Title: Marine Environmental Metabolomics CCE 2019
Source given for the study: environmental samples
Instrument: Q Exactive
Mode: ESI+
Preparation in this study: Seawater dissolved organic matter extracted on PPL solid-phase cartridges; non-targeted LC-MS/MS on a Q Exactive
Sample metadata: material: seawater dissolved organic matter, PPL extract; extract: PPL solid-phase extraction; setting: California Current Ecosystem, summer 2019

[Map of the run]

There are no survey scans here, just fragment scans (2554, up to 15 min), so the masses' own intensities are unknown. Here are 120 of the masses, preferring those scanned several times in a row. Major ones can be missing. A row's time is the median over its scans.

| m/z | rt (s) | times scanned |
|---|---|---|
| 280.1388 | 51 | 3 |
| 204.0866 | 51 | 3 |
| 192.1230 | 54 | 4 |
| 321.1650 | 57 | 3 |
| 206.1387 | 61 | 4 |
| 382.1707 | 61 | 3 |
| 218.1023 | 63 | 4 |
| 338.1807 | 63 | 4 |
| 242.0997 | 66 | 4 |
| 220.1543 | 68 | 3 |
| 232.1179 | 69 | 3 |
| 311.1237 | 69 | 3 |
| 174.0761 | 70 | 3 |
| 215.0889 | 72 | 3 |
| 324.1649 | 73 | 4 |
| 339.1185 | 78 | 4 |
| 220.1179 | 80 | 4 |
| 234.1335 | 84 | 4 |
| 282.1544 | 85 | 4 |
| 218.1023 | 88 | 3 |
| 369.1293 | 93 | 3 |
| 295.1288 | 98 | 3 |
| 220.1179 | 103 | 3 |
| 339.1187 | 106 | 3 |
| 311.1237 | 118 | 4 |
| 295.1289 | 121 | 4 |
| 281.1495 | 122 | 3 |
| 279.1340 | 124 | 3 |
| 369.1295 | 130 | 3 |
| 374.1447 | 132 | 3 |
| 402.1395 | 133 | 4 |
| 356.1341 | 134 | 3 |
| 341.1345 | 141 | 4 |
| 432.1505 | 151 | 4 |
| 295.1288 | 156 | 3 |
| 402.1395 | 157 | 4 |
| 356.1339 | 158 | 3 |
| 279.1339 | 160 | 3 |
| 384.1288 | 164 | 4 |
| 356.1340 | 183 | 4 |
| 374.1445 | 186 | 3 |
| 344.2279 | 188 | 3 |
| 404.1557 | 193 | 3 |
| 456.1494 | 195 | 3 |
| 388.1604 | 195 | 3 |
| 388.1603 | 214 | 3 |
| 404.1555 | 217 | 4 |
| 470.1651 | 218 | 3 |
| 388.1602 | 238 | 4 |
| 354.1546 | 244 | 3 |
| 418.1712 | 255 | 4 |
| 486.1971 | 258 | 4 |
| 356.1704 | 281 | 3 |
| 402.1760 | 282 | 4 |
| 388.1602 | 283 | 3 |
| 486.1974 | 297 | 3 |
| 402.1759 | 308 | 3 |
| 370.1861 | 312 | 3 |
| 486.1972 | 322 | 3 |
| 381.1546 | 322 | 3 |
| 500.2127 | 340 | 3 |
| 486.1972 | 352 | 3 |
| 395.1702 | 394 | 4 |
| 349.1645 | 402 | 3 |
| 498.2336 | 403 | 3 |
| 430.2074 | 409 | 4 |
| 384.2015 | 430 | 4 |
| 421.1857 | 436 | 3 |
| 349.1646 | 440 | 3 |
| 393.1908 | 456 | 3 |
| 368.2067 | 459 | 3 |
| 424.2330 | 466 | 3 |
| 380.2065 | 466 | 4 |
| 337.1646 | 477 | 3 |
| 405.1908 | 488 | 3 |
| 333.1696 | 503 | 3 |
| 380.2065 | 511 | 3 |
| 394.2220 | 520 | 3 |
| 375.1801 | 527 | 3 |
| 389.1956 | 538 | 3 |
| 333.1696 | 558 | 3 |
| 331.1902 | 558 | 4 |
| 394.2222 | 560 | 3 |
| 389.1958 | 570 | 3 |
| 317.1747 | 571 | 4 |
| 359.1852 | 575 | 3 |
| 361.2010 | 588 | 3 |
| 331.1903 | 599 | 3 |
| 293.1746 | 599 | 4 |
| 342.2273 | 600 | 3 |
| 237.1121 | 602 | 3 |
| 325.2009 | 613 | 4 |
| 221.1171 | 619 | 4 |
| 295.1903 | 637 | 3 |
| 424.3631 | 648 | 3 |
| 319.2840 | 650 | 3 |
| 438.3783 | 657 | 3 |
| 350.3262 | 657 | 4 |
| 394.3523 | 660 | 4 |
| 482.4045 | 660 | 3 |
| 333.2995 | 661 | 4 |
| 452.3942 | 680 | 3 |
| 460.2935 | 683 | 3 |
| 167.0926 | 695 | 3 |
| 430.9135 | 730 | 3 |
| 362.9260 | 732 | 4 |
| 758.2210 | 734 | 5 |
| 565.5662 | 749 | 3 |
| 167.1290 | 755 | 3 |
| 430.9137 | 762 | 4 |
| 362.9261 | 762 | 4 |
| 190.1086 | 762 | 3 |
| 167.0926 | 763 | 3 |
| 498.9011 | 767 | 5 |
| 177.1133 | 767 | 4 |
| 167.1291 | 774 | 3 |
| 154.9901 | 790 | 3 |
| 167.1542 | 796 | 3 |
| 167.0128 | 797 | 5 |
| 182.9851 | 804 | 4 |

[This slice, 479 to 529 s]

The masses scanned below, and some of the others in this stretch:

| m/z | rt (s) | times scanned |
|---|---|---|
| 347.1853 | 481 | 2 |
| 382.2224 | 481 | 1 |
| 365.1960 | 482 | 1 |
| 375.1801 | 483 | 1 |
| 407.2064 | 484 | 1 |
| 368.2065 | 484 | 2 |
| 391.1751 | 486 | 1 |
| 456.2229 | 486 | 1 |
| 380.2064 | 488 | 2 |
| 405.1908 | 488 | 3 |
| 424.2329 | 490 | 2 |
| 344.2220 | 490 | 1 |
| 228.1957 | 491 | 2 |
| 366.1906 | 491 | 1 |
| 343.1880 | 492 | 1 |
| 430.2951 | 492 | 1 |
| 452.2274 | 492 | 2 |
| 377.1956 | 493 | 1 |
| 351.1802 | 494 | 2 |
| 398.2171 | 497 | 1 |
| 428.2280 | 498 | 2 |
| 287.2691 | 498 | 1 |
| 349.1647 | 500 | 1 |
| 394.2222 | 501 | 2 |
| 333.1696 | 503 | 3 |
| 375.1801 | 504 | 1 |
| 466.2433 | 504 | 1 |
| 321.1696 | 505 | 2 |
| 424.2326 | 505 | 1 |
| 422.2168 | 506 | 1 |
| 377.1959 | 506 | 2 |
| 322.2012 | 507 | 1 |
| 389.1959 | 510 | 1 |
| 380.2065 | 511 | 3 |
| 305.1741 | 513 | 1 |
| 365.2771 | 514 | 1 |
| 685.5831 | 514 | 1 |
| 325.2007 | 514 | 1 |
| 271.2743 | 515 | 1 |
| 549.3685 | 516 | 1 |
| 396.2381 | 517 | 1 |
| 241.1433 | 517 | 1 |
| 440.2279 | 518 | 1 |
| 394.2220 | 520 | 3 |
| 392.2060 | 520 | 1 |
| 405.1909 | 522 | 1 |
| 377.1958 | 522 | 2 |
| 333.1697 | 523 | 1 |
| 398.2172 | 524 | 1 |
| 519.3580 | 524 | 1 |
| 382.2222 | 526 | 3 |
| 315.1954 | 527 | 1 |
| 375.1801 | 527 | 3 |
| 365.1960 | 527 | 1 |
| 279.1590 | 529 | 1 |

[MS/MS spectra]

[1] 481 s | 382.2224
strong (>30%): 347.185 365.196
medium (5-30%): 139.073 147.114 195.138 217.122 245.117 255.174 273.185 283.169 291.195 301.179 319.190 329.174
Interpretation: Ion C20H32NO6+, likely [M+NH4]+ of C20H28O6; structure open. Confidence 1.00.
Annotated peaks: 195.138: C12H19O2+ (loss of C8H13NO4); 217.122: C14H17O2+ (loss of C6H15NO4); 255.174: C18H23O+; 273.185: C18H25O2+ (loss of C2H7NO4); 291.195: C18H27O3+ (loss of C2H5NO3); 347.185: C20H27O5+ (loss of H2O + NH3); 365.196: C20H29O6+ (loss of NH3)

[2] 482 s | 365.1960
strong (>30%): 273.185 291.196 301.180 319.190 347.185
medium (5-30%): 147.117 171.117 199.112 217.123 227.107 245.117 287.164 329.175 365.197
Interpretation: Elutes with scan 1, and together they fit one molecule, C20H28O6, as [M+NH4]+ there and [M+H]+ here. The ion is then C20H29O6+.
Annotated peaks: 147.117: C11H15+; 171.117: C13H15+ (loss of C7H14O6); 199.112: C14H15O+ (loss of C6H14O5); 217.123: C14H17O2+ (loss of C6H12O4); 245.117: C15H17O3+ (loss of C5H12O3); 273.185: C18H25O2+ (loss of C2H4O4); 287.164: C18H23O3+ (loss of C2H6O3); 291.196: C18H27O3+ (loss of C2H2O3); 301.180: C19H25O3+ (loss of CH2O2 + H2O); 319.190: C19H27O4+ (loss of CH2O2); 329.175: C20H25O4+ (loss of 2 H2O); 347.185: C20H27O5+ (loss of H2O); 365.197: C20H29O6+ (precursor)

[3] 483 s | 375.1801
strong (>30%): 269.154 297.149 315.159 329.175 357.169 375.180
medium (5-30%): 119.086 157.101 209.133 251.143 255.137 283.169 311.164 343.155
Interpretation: The ion is C21H27O6+. Confidence 1.00.
Annotated peaks: 119.086: C9H11+; 157.101: C12H13+; 209.133: C16H17+ (loss of C5H10O6); 251.143: C18H19O+ (loss of C3H8O5); 269.154: C18H21O2+ (loss of C3H6O4); 283.169: C19H23O2+ (loss of C2H4O4); 297.149: C19H21O3+ (loss of C2H6O3); 311.164: C20H23O3+ (loss of CH2O2 + H2O); 315.159: C19H23O4+ (loss of C2H4O2); 329.175: C20H25O4+ (loss of CH2O2); 343.155: C20H23O5+ (loss of CH4O); 357.169: C21H25O5+ (loss of H2O); 375.180: C21H27O6+ (precursor)

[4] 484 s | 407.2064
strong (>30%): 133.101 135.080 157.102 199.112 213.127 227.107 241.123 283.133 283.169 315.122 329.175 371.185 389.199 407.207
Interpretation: Ion C22H31O7+, likely [M+H]+ of C22H30O7; structure open. Confidence 0.87. Class: Prenol lipids.
Annotated peaks: 133.101: C10H13+; 135.080: C9H11O+; 157.102: C12H13+; 199.112: C14H15O+; 213.127: C15H17O+ (loss of C7H14O6); 227.107: C15H15O2+ (loss of C7H16O5); 241.123: C16H17O2+ (loss of C6H14O5); 329.175: C20H25O4+ (loss of C2H6O3); 371.185: C22H27O5+ (loss of 2 H2O); 407.207: C22H31O7+ (precursor)

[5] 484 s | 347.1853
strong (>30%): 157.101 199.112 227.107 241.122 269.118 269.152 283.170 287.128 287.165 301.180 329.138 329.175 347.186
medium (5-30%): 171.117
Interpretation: The ion is C20H27O5+. Confidence 1.00.
Annotated peaks: 157.101: C12H13+ (loss of C8H14O5); 171.117: C13H15+ (loss of C7H12O5); 199.112: C14H15O+ (loss of C6H12O4); 227.107: C15H15O2+ (loss of C5H12O3); 241.122: C16H17O2+ (loss of C4H10O3); 269.118: C17H17O3+; 283.170: C19H23O2+ (loss of CH2O2 + H2O); 287.128: C17H19O4+ (loss of C3H8O); 287.165: C18H23O3+ (loss of C2H4O2); 301.180: C19H25O3+ (loss of CH2O2); 329.175: C20H25O4+ (loss of H2O); 347.186: C20H27O5+ (precursor)

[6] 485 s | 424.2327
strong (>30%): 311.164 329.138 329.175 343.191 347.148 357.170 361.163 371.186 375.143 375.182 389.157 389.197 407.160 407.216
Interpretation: Ion C22H34NO7+, likely [M+NH4]+ of C22H30O7; structure open. Confidence 0.96.
Annotated peaks: 311.164: C20H23O3+; 329.138: C19H21O5+; 329.175: C20H25O4+; 343.191: C21H27O4+; 357.170: C21H25O5+; 371.186: C22H27O5+ (loss of 2 H2O + NH3); 375.182: C21H27O6+; 389.197: C22H29O6+ (loss of H2O + NH3)

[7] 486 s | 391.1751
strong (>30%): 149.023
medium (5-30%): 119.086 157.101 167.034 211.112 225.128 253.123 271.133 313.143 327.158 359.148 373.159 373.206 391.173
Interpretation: Ion C21H27O7+, likely [M+H]+ of C21H26O7; structure open. Confidence 0.79.
Annotated peaks: 119.086: C9H11+; 149.023: C8H5O3+; 157.101: C12H13+; 167.034: C8H7O4+; 211.112: C15H15O+ (loss of C6H12O6); 225.128: C16H17O+ (loss of C5H10O6); 253.123: C17H17O2+ (loss of C4H10O5); 271.133: C17H19O3+ (loss of C4H8O4); 313.143: C19H21O4+ (loss of C2H6O3); 391.173: C21H27O7+ (precursor)

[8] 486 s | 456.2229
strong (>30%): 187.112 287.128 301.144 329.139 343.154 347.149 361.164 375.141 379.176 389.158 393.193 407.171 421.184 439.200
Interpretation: The ion is C22H34NO9+. Confidence 1.00.
Annotated peaks: 187.112: C13H15O+; 329.139: C19H21O5+; 343.154: C20H23O5+; 347.149: C19H23O6+; 361.164: C20H25O6+; 379.176: C20H27O7+ (loss of C2H7NO2); 393.193: C21H29O7+ (loss of CH5NO2); 407.171: C21H27O8+

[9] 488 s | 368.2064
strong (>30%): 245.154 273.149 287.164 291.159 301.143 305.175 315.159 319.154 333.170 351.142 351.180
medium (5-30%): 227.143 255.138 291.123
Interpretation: Ion C19H30NO6+, likely [M+NH4]+ of C19H26O6; structure open. Confidence 1.00.
Annotated peaks: 227.143: C16H19O+; 245.154: C16H21O2+ (loss of C3H9NO4); 255.138: C17H19O2+; 273.149: C17H21O3+; 287.164: C18H23O3+; 291.123: C16H19O5+; 291.159: C17H23O4+ (loss of C2H7NO2); 301.143: C18H21O4+; 305.175: C18H25O4+ (loss of CH5NO2); 315.159: C19H23O4+ (loss of 2 H2O + NH3); 319.154: C18H23O5+; 333.170: C19H25O5+ (loss of H2O + NH3); 351.180: C19H27O6+ (loss of NH3)

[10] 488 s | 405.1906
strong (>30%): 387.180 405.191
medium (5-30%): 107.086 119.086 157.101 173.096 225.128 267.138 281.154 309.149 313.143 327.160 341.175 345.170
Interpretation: The ion is C22H29O7+. Confidence 1.00.
Annotated peaks: 107.086: C8H11+; 119.086: C9H11+; 157.101: C12H13+; 173.096: C12H13O+; 225.128: C16H17O+ (loss of C6H12O6); 267.138: C18H19O2+ (loss of C4H10O5); 281.154: C19H21O2+ (loss of C3H8O5); 309.149: C20H21O3+; 313.143: C19H21O4+ (loss of C3H8O3); 327.160: C20H23O4+ (loss of C2H6O3); 341.175: C21H25O4+ (loss of CH2O2 + H2O); 345.170: C20H25O5+ (loss of C2H4O2); 387.180: C22H27O6+ (loss of H2O); 405.191: C22H29O7+ (precursor)

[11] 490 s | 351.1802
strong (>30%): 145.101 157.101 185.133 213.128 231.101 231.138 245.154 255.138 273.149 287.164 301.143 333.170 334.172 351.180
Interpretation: The ion is C19H27O6+. Confidence 1.00.
Annotated peaks: 145.101: C11H13+; 157.101: C12H13+ (loss of C7H14O6); 185.133: C14H17+ (loss of C5H10O6); 213.128: C15H17O+ (loss of C4H10O5); 231.101: C14H15O3+ (loss of C5H12O3); 231.138: C15H19O2+ (loss of C4H8O4); 245.154: C16H21O2+ (loss of C3H6O4); 255.138: C17H19O2+; 273.149: C17H21O3+ (loss of C2H6O3); 287.164: C18H23O3+ (loss of CH2O2 + H2O); 301.143: C18H21O4+; 333.170: C19H25O5+ (loss of H2O); 351.180: C19H27O6+ (precursor)

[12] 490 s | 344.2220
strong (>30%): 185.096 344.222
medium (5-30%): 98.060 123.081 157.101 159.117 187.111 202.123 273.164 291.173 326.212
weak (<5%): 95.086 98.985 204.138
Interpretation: The ion is C21H30NO3+. Confidence 1.00.
Annotated peaks: 95.086: C7H11+; 98.060: C5H8NO+; 123.081: C8H11O+; 157.101: C12H13+ (loss of C9H17NO3); 159.117: C12H15+ (loss of C9H15NO3); 185.096: C13H13O+ (loss of C8H17NO2); 187.111: C13H15O+ (loss of C8H15NO2); 202.123: C13H16NO+ (loss of C8H14O2); 204.138: C13H18NO+ (loss of C8H12O2); 273.164: C21H21+; 326.212: C21H28NO2+ (loss of H2O); 344.222: C21H30NO3+ (precursor)

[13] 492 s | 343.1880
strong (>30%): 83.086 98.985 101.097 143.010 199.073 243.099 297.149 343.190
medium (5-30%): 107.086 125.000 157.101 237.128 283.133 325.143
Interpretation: Tentatively bis(2-butoxyethyl) 2-hydroxyethyl phosphate, CCCCOCCOP(=O)(OCCO)OCCOCCCC or a related isomer (C14H31O7P, [M+H]+). Confidence 0.51.
Structure candidates for C14H31O7P [M+H]+, most likely first: bis(2-butoxyethyl) 2-hydroxyethyl phosphate, CCCCOCCOP(=O)(OCCO)OCCOCCCC 0.23; other 0.77
Annotated peaks: 83.086: C6H11+; 98.985: H4O4P+; 101.097: C6H13O+; 107.086: C8H11+; 125.000: C2H6O4P+; 143.010: C2H8O5P+; 157.101: C12H13+; 199.073: C6H16O5P+ (loss of C8H16O2); 243.099: C8H20O6P+ (loss of C6H12O); 343.190: C14H32O7P+ (precursor)

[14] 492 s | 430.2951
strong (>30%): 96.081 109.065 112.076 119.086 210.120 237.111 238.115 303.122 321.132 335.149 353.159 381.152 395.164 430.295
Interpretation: Best ion formula, uncertain: C26H40NO4+. Confidence 0.67.
Annotated peaks: 96.081: C6H10N+; 109.065: C7H9O+; 112.076: C6H10NO+; 119.086: C9H11+; 430.295: C26H40NO4+ (precursor)

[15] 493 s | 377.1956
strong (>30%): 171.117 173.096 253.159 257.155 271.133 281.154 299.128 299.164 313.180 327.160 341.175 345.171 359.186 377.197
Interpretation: The ion is C21H29O6+. Confidence 1.00.
Annotated peaks: 171.117: C13H15+; 173.096: C12H13O+; 253.159: C18H21O+ (loss of C3H8O5); 257.155: C17H21O2+ (loss of C4H8O4); 271.133: C17H19O3+ (loss of C4H10O3); 281.154: C19H21O2+; 299.128: C18H19O4+; 299.164: C19H23O3+ (loss of C2H6O3); 313.180: C20H25O3+ (loss of CH2O2 + H2O); 327.160: C20H23O4+; 341.175: C21H25O4+ (loss of 2 H2O); 345.171: C20H25O5+ (loss of CH4O); 359.186: C21H27O5+ (loss of H2O); 377.197: C21H29O6+ (precursor)

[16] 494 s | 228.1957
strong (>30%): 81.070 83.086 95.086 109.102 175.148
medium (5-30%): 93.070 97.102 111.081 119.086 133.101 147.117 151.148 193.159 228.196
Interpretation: The ion is C13H26NO2+. Confidence 1.00.
Annotated peaks: 81.070: C6H9+ (loss of C7H17NO2); 83.086: C6H11+ (loss of C7H15NO2); 93.070: C7H9+; 95.086: C7H11+ (loss of C6H15NO2); 97.102: C7H13+ (loss of C6H13NO2); 109.102: C8H13+ (loss of C5H13NO2); 111.081: C7H11O+ (loss of C6H15NO); 119.086: C9H11+; 133.101: C10H13+; 147.117: C11H15+; 151.148: C11H19+ (loss of C2H7NO2); 175.148: C13H19+ (loss of 2 H2O + NH3); 193.159: C13H21O+ (loss of H2O + NH3); 228.196: C13H26NO2+ (precursor)

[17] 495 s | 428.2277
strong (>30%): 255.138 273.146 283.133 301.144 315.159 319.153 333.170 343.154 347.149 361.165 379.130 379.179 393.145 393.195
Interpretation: Ion C21H34NO8+, likely [M+NH4]+ of C21H30O8; structure open.

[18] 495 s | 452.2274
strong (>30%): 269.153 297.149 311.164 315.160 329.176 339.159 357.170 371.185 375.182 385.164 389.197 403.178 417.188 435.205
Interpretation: Ion C23H34NO8+, likely [M+NH4]+ of C23H30O8; structure open. Confidence 0.95. Class: Prenol lipids.
Annotated peaks: 311.164: C20H23O3+; 315.160: C19H23O4+ (loss of C4H11NO4); 329.176: C20H25O4+ (loss of C3H9NO4); 339.159: C21H23O4+; 357.170: C21H25O5+; 371.185: C22H27O5+; 375.182: C21H27O6+ (loss of C2H7NO2); 389.197: C22H29O6+ (loss of CH5NO2)

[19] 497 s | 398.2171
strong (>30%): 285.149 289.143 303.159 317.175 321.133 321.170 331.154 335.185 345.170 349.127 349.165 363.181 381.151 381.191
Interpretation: Ion C20H32NO7+, likely [M+NH4]+ of C20H28O7; structure open. Confidence 0.98.
Annotated peaks: 285.149: C18H21O3+; 289.143: C17H21O4+; 303.159: C18H23O4+; 317.175: C19H25O4+; 321.170: C18H25O5+ (loss of C2H7NO2); 331.154: C19H23O5+; 335.185: C19H27O5+ (loss of CH5NO2); 345.170: C20H25O5+ (loss of 2 H2O + NH3); 349.165: C19H25O6+; 363.181: C20H27O6+ (loss of H2O + NH3); 381.191: C20H29O7+ (loss of NH3)

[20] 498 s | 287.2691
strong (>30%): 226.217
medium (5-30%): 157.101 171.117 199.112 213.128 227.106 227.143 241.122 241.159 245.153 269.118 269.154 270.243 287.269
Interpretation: Best ion formula, uncertain: C16H35N2O2+. The call may need more than this one scan. Confidence 0.57.
Structure candidates for C16H34N2O2 [M+H]+, most likely first: N-[2-(2-hydroxyethylamino)ethyl]dodecanamide, CCCCCCCCCCCC(=O)NCCNCCO 0.25; other 0.75
Annotated peaks: 226.217: C14H28NO+ (loss of C2H7NO); 270.243: C16H32NO2+ (loss of NH3); 287.269: C16H35N2O2+ (precursor)

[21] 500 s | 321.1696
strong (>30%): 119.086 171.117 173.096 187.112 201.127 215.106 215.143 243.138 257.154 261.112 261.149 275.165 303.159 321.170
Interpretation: The ion is C18H25O5+. Confidence 1.00.
Annotated peaks: 119.086: C9H11+; 171.117: C13H15+ (loss of C5H10O5); 173.096: C12H13O+ (loss of C6H12O4); 187.112: C13H15O+ (loss of C5H10O4); 201.127: C14H17O+ (loss of C4H8O4); 215.106: C14H15O2+ (loss of C4H10O3); 215.143: C15H19O+ (loss of C3H6O4); 243.138: C16H19O2+ (loss of C2H6O3); 257.154: C17H21O2+ (loss of CH2O2 + H2O); 261.112: C15H17O4+ (loss of C3H8O); 261.149: C16H21O3+ (loss of C2H4O2); 275.165: C17H23O3+ (loss of CH2O2); 303.159: C18H23O4+ (loss of H2O); 321.170: C18H25O5+ (precursor)

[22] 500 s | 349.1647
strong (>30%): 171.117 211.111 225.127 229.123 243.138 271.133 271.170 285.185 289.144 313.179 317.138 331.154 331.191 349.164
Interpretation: The ion is C19H25O6+. Confidence 1.00.
Annotated peaks: 171.117: C13H15+ (loss of C6H10O6); 211.111: C15H15O+ (loss of C4H10O5); 225.127: C16H17O+ (loss of C3H8O5); 229.123: C15H17O2+ (loss of C4H8O4); 243.138: C16H19O2+ (loss of C3H6O4); 271.133: C17H19O3+ (loss of C2H6O3); 271.170: C18H23O2+ (loss of CH2O4); 289.144: C17H21O4+ (loss of C2H4O2); 317.138: C18H21O5+ (loss of CH4O); 349.164: C19H25O6+ (precursor)

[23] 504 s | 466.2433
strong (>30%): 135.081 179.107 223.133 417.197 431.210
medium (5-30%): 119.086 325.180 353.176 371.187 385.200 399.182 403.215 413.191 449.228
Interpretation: Ion C24H36NO8+, likely [M+NH4]+ of C24H32O8; structure open. Confidence 0.97.
Annotated peaks: 119.086: C9H11+; 135.081: C9H11O+; 179.107: C11H15O2+; 223.133: C13H19O3+; 325.180: C21H25O3+; 353.176: C22H25O4+; 371.187: C22H27O5+; 399.182: C23H27O6+

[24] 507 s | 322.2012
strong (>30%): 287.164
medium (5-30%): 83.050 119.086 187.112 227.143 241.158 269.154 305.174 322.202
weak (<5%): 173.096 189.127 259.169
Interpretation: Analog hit: Psilostachyin B | C=C1C(=O)OC2C1CCC(C)=C1CCC(=O)OC12C | [M+NH4]+ | delta +42.0470 | +C3H6. (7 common, 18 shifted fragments) That gives C18H24O4 ([M+NH4]+). The formula is firmer than the structure.
Annotated peaks: 119.086: C9H11+; 187.112: C13H15O+ (loss of C5H13NO3); 189.127: C13H17O+ (loss of C5H11NO3); 227.143: C16H19O+; 241.158: C17H21O+; 259.169: C17H23O2+ (loss of CH5NO2); 269.154: C18H21O2+ (loss of 2 H2O + NH3); 287.164: C18H23O3+ (loss of H2O + NH3); 322.202: C18H28NO4+ (precursor)

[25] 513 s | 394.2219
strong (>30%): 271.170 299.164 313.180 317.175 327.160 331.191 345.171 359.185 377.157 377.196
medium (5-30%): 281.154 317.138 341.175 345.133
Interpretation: Ion C21H32NO6+, likely [M+NH4]+ of C21H28O6; structure open. Confidence 0.97.
Annotated peaks: 271.170: C18H23O2+ (loss of C3H9NO4); 281.154: C19H21O2+; 299.164: C19H23O3+; 313.180: C20H25O3+; 317.175: C19H25O4+ (loss of C2H7NO2); 327.160: C20H23O4+; 331.191: C20H27O4+ (loss of CH5NO2); 341.175: C21H25O4+ (loss of 2 H2O + NH3); 345.171: C20H25O5+; 359.185: C21H27O5+ (loss of H2O + NH3); 377.196: C21H29O6+ (loss of NH3)

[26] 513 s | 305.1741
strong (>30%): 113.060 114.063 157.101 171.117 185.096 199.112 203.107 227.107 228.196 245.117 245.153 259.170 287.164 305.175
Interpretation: The ion is C18H25O4+. Confidence 1.00.
Annotated peaks: 113.060: C6H9O2+ (loss of C12H16O2); 157.101: C12H13+ (loss of C6H12O4); 171.117: C13H15+ (loss of C5H10O4); 185.096: C13H13O+ (loss of C5H12O3); 199.112: C14H15O+ (loss of C4H10O3); 203.107: C13H15O2+ (loss of C5H10O2); 227.107: C15H15O2+; 245.117: C15H17O3+ (loss of C3H8O); 245.153: C16H21O2+ (loss of C2H4O2); 259.170: C17H23O2+ (loss of CH2O2); 287.164: C18H23O3+ (loss of H2O); 305.175: C18H25O4+ (precursor)

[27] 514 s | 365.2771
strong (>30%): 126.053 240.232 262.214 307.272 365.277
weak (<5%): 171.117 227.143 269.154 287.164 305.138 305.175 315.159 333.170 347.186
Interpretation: Lauramidopropyl betaine, CCCCCCCCCCCC(=O)NCCC[N+](C)(C)CC(=O)[O-] or a close isomer (C19H38N2O3, [M+Na]+). Confidence 0.91. Class: Carboxylic acids and derivatives.
Annotated peaks: 126.053: C4H9NNaO2+; 171.117: C13H15+; 240.232: C15H30NO+ (loss of C4H8NNaO2); 262.214: C15H29NNaO+ (loss of C4H9NO2); 307.272: C17H36N2NaO+ (loss of C2H2O2); 365.277: C19H38N2NaO3+ (precursor)

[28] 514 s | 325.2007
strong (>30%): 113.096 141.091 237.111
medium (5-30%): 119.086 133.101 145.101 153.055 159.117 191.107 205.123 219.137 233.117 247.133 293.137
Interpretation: The ion is C18H29O5+. Confidence 0.91.
Annotated peaks: 113.096: C7H13O+; 119.086: C9H11+; 133.101: C10H13+ (loss of C8H16O5); 141.091: C8H13O2+ (loss of C10H16O3); 145.101: C11H13+ (loss of C7H16O5); 153.055: C8H9O3+ (loss of C10H20O2); 159.117: C12H15+ (loss of C6H14O5); 191.107: C12H15O2+ (loss of C6H14O3); 205.123: C13H17O2+ (loss of C5H12O3); 247.133: C15H19O3+

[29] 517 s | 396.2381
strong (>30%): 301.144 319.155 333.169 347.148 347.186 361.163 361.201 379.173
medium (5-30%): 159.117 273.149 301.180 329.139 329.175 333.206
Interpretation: Ion C21H34NO6+, likely [M+NH4]+ of C21H30O6; structure open. Confidence 0.98.
Annotated peaks: 159.117: C12H15+; 301.144: C18H21O4+; 301.180: C19H25O3+; 319.155: C18H23O5+; 329.175: C20H25O4+; 333.169: C19H25O5+; 333.206: C20H29O4+ (loss of CH5NO2); 347.186: C20H27O5+; 361.201: C21H29O5+ (loss of H2O + NH3)

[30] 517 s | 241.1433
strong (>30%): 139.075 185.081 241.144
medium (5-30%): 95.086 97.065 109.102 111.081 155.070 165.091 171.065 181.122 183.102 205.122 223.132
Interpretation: Ion C13H21O4+, likely [M+H]+ of C13H20O4; structure open. Confidence 0.90.
Annotated peaks: 95.086: C7H11+ (loss of C6H10O4); 97.065: C6H9O+ (loss of C7H12O3); 109.102: C8H13+ (loss of C5H8O4); 111.081: C7H11O+ (loss of C6H10O3); 139.075: C8H11O2+ (loss of C5H10O2); 155.070: C8H11O3+ (loss of C5H10O); 165.091: C10H13O2+ (loss of C3H8O2); 171.065: C8H11O4+ (loss of C5H10); 181.122: C11H17O2+ (loss of C2H4O2); 183.102: C10H15O3+ (loss of C3H6O); 185.081: C9H13O4+ (loss of C4H8); 205.122: C13H17O2+ (loss of 2 H2O); 241.144: C13H21O4+ (precursor)

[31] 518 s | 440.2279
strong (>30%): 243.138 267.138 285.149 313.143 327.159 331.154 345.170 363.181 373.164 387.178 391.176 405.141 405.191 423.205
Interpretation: Ion C22H34NO8+, likely [M+NH4]+ of C22H30O8; structure open. Confidence 0.94.
Annotated peaks: 243.138: C16H19O2+ (loss of C6H15NO6); 313.143: C19H21O4+; 327.159: C20H23O4+; 331.154: C19H23O5+; 345.170: C20H25O5+; 363.181: C20H27O6+ (loss of C2H7NO2); 391.176: C21H27O7+; 405.191: C22H29O7+ (loss of H2O + NH3)

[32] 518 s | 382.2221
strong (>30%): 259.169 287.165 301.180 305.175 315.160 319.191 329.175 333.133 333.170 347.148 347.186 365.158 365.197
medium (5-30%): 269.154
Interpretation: Ion C20H32NO6+, likely [M+NH4]+ of C20H28O6; structure open. Confidence 0.97.
Annotated peaks: 259.169: C17H23O2+ (loss of C3H9NO4); 269.154: C18H21O2+; 287.165: C18H23O3+; 301.180: C19H25O3+; 305.175: C18H25O4+ (loss of C2H7NO2); 315.160: C19H23O4+; 319.191: C19H27O4+ (loss of CH5NO2); 329.175: C20H25O4+ (loss of 2 H2O + NH3); 333.170: C19H25O5+; 347.186: C20H27O5+ (loss of H2O + NH3); 365.197: C20H29O6+ (loss of NH3)

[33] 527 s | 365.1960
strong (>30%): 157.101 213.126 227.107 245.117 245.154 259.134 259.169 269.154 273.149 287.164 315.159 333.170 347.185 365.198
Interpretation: Appears at about the same time as scan 32, and the two masses fit one molecule, C20H28O6, as [M+NH4]+ there and [M+H]+ here. The ion is then C20H29O6+.
Annotated peaks: 157.101: C12H13+; 245.117: C15H17O3+ (loss of C5H12O3); 245.154: C16H21O2+ (loss of C4H8O4); 259.134: C16H19O3+ (loss of C4H10O3); 269.154: C18H21O2+; 273.149: C17H21O3+ (loss of C3H8O3); 287.164: C18H23O3+ (loss of C2H6O3); 315.159: C19H23O4+; 333.170: C19H25O5+ (loss of CH4O); 347.185: C20H27O5+ (loss of H2O); 365.198: C20H29O6+ (precursor)

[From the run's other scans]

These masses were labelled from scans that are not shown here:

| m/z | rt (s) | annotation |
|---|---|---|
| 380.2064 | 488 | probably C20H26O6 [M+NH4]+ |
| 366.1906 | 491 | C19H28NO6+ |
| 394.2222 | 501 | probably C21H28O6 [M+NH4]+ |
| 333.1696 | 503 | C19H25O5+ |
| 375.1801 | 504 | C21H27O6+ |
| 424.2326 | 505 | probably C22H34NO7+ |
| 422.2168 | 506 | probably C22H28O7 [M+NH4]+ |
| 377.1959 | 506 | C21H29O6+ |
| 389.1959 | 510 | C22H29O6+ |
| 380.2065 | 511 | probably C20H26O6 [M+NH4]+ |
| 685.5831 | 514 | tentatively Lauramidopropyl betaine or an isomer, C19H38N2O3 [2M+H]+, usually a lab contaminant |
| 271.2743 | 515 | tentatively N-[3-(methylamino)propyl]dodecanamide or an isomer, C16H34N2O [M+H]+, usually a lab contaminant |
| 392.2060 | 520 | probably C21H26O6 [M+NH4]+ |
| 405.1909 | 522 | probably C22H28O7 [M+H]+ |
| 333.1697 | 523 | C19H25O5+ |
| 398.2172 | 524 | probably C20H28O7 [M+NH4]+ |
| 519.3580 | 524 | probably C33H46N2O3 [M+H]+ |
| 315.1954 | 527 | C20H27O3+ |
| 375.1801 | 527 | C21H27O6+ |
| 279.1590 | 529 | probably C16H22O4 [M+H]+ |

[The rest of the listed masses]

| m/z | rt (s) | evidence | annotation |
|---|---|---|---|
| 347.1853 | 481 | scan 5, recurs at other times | C20H27O5+ (perhaps background, or a peak's tail) |
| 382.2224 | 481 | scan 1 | probably C20H28O6 [M+NH4]+ |
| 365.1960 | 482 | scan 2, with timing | probably [M+H]+ of the molecule that gives 382.2224 (C20H28O6) |
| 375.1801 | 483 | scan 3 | C21H27O6+ |
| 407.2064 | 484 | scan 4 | probably C22H30O7 [M+H]+ |
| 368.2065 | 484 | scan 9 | probably C19H26O6 [M+NH4]+ |
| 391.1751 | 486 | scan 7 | probably C21H26O7 [M+H]+ |
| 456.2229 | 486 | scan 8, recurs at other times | C22H34NO9+ (perhaps background, or a peak's tail) |
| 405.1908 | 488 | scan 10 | C22H29O7+ |
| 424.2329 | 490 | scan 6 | probably C22H30O7 [M+NH4]+ |
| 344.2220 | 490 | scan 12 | C21H30NO3+ |
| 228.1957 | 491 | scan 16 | C13H26NO2+ |
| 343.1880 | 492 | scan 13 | tentatively bis(2-butoxyethyl) 2-hydroxyethyl phosphate or an isomer, C14H31O7P [M+H]+, usually a lab contaminant |
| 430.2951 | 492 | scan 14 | tentatively C26H40NO4+ |
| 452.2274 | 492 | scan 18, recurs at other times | probably C23H30O8 [M+NH4]+ (perhaps background, or a peak's tail) |
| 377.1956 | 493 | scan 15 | C21H29O6+ |
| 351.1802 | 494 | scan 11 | C19H27O6+ |
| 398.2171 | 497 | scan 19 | probably C20H28O7 [M+NH4]+ |
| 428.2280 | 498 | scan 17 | probably C21H30O8 [M+NH4]+ |
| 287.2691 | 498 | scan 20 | tentatively C16H35N2O2+ |
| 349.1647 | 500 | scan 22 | C19H25O6+ |
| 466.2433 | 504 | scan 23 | probably C24H32O8 [M+NH4]+ |
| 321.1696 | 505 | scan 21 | C18H25O5+ |
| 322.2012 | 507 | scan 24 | probably C18H24O4 [M+NH4]+ |
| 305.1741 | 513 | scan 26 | C18H25O4+ |
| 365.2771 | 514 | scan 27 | Lauramidopropyl betaine or an isomer, C19H38N2O3 [M+Na]+, usually a lab contaminant |
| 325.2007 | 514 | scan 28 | C18H29O5+ |
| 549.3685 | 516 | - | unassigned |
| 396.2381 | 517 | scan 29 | probably C21H30O6 [M+NH4]+ |
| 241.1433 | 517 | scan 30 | probably C13H20O4 [M+H]+ |
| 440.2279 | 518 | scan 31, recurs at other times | probably C22H30O8 [M+NH4]+ (perhaps background, or a peak's tail) |
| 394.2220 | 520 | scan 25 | probably C21H28O6 [M+NH4]+ |
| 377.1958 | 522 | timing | probably [M+H]+ of the molecule that gives 394.2220 (C21H28O6) |
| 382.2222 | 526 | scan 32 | probably C20H28O6 [M+NH4]+ |
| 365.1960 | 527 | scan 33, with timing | probably [M+H]+ of the molecule that gives 382.2222 (C20H28O6) |

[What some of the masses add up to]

- At 481 s, 2 masses probably come from one molecule, C20H28O6: 382.2224 [M+NH4]+ and 365.1960 [M+H]+.
- At 520 s, 2 masses probably come from one molecule, C21H28O6: 394.2220 [M+NH4]+ and 377.1958 [M+H]+.
- At 526 s, 2 masses probably come from one molecule, C20H28O6: 382.2222 [M+NH4]+ and 365.1960 [M+H]+.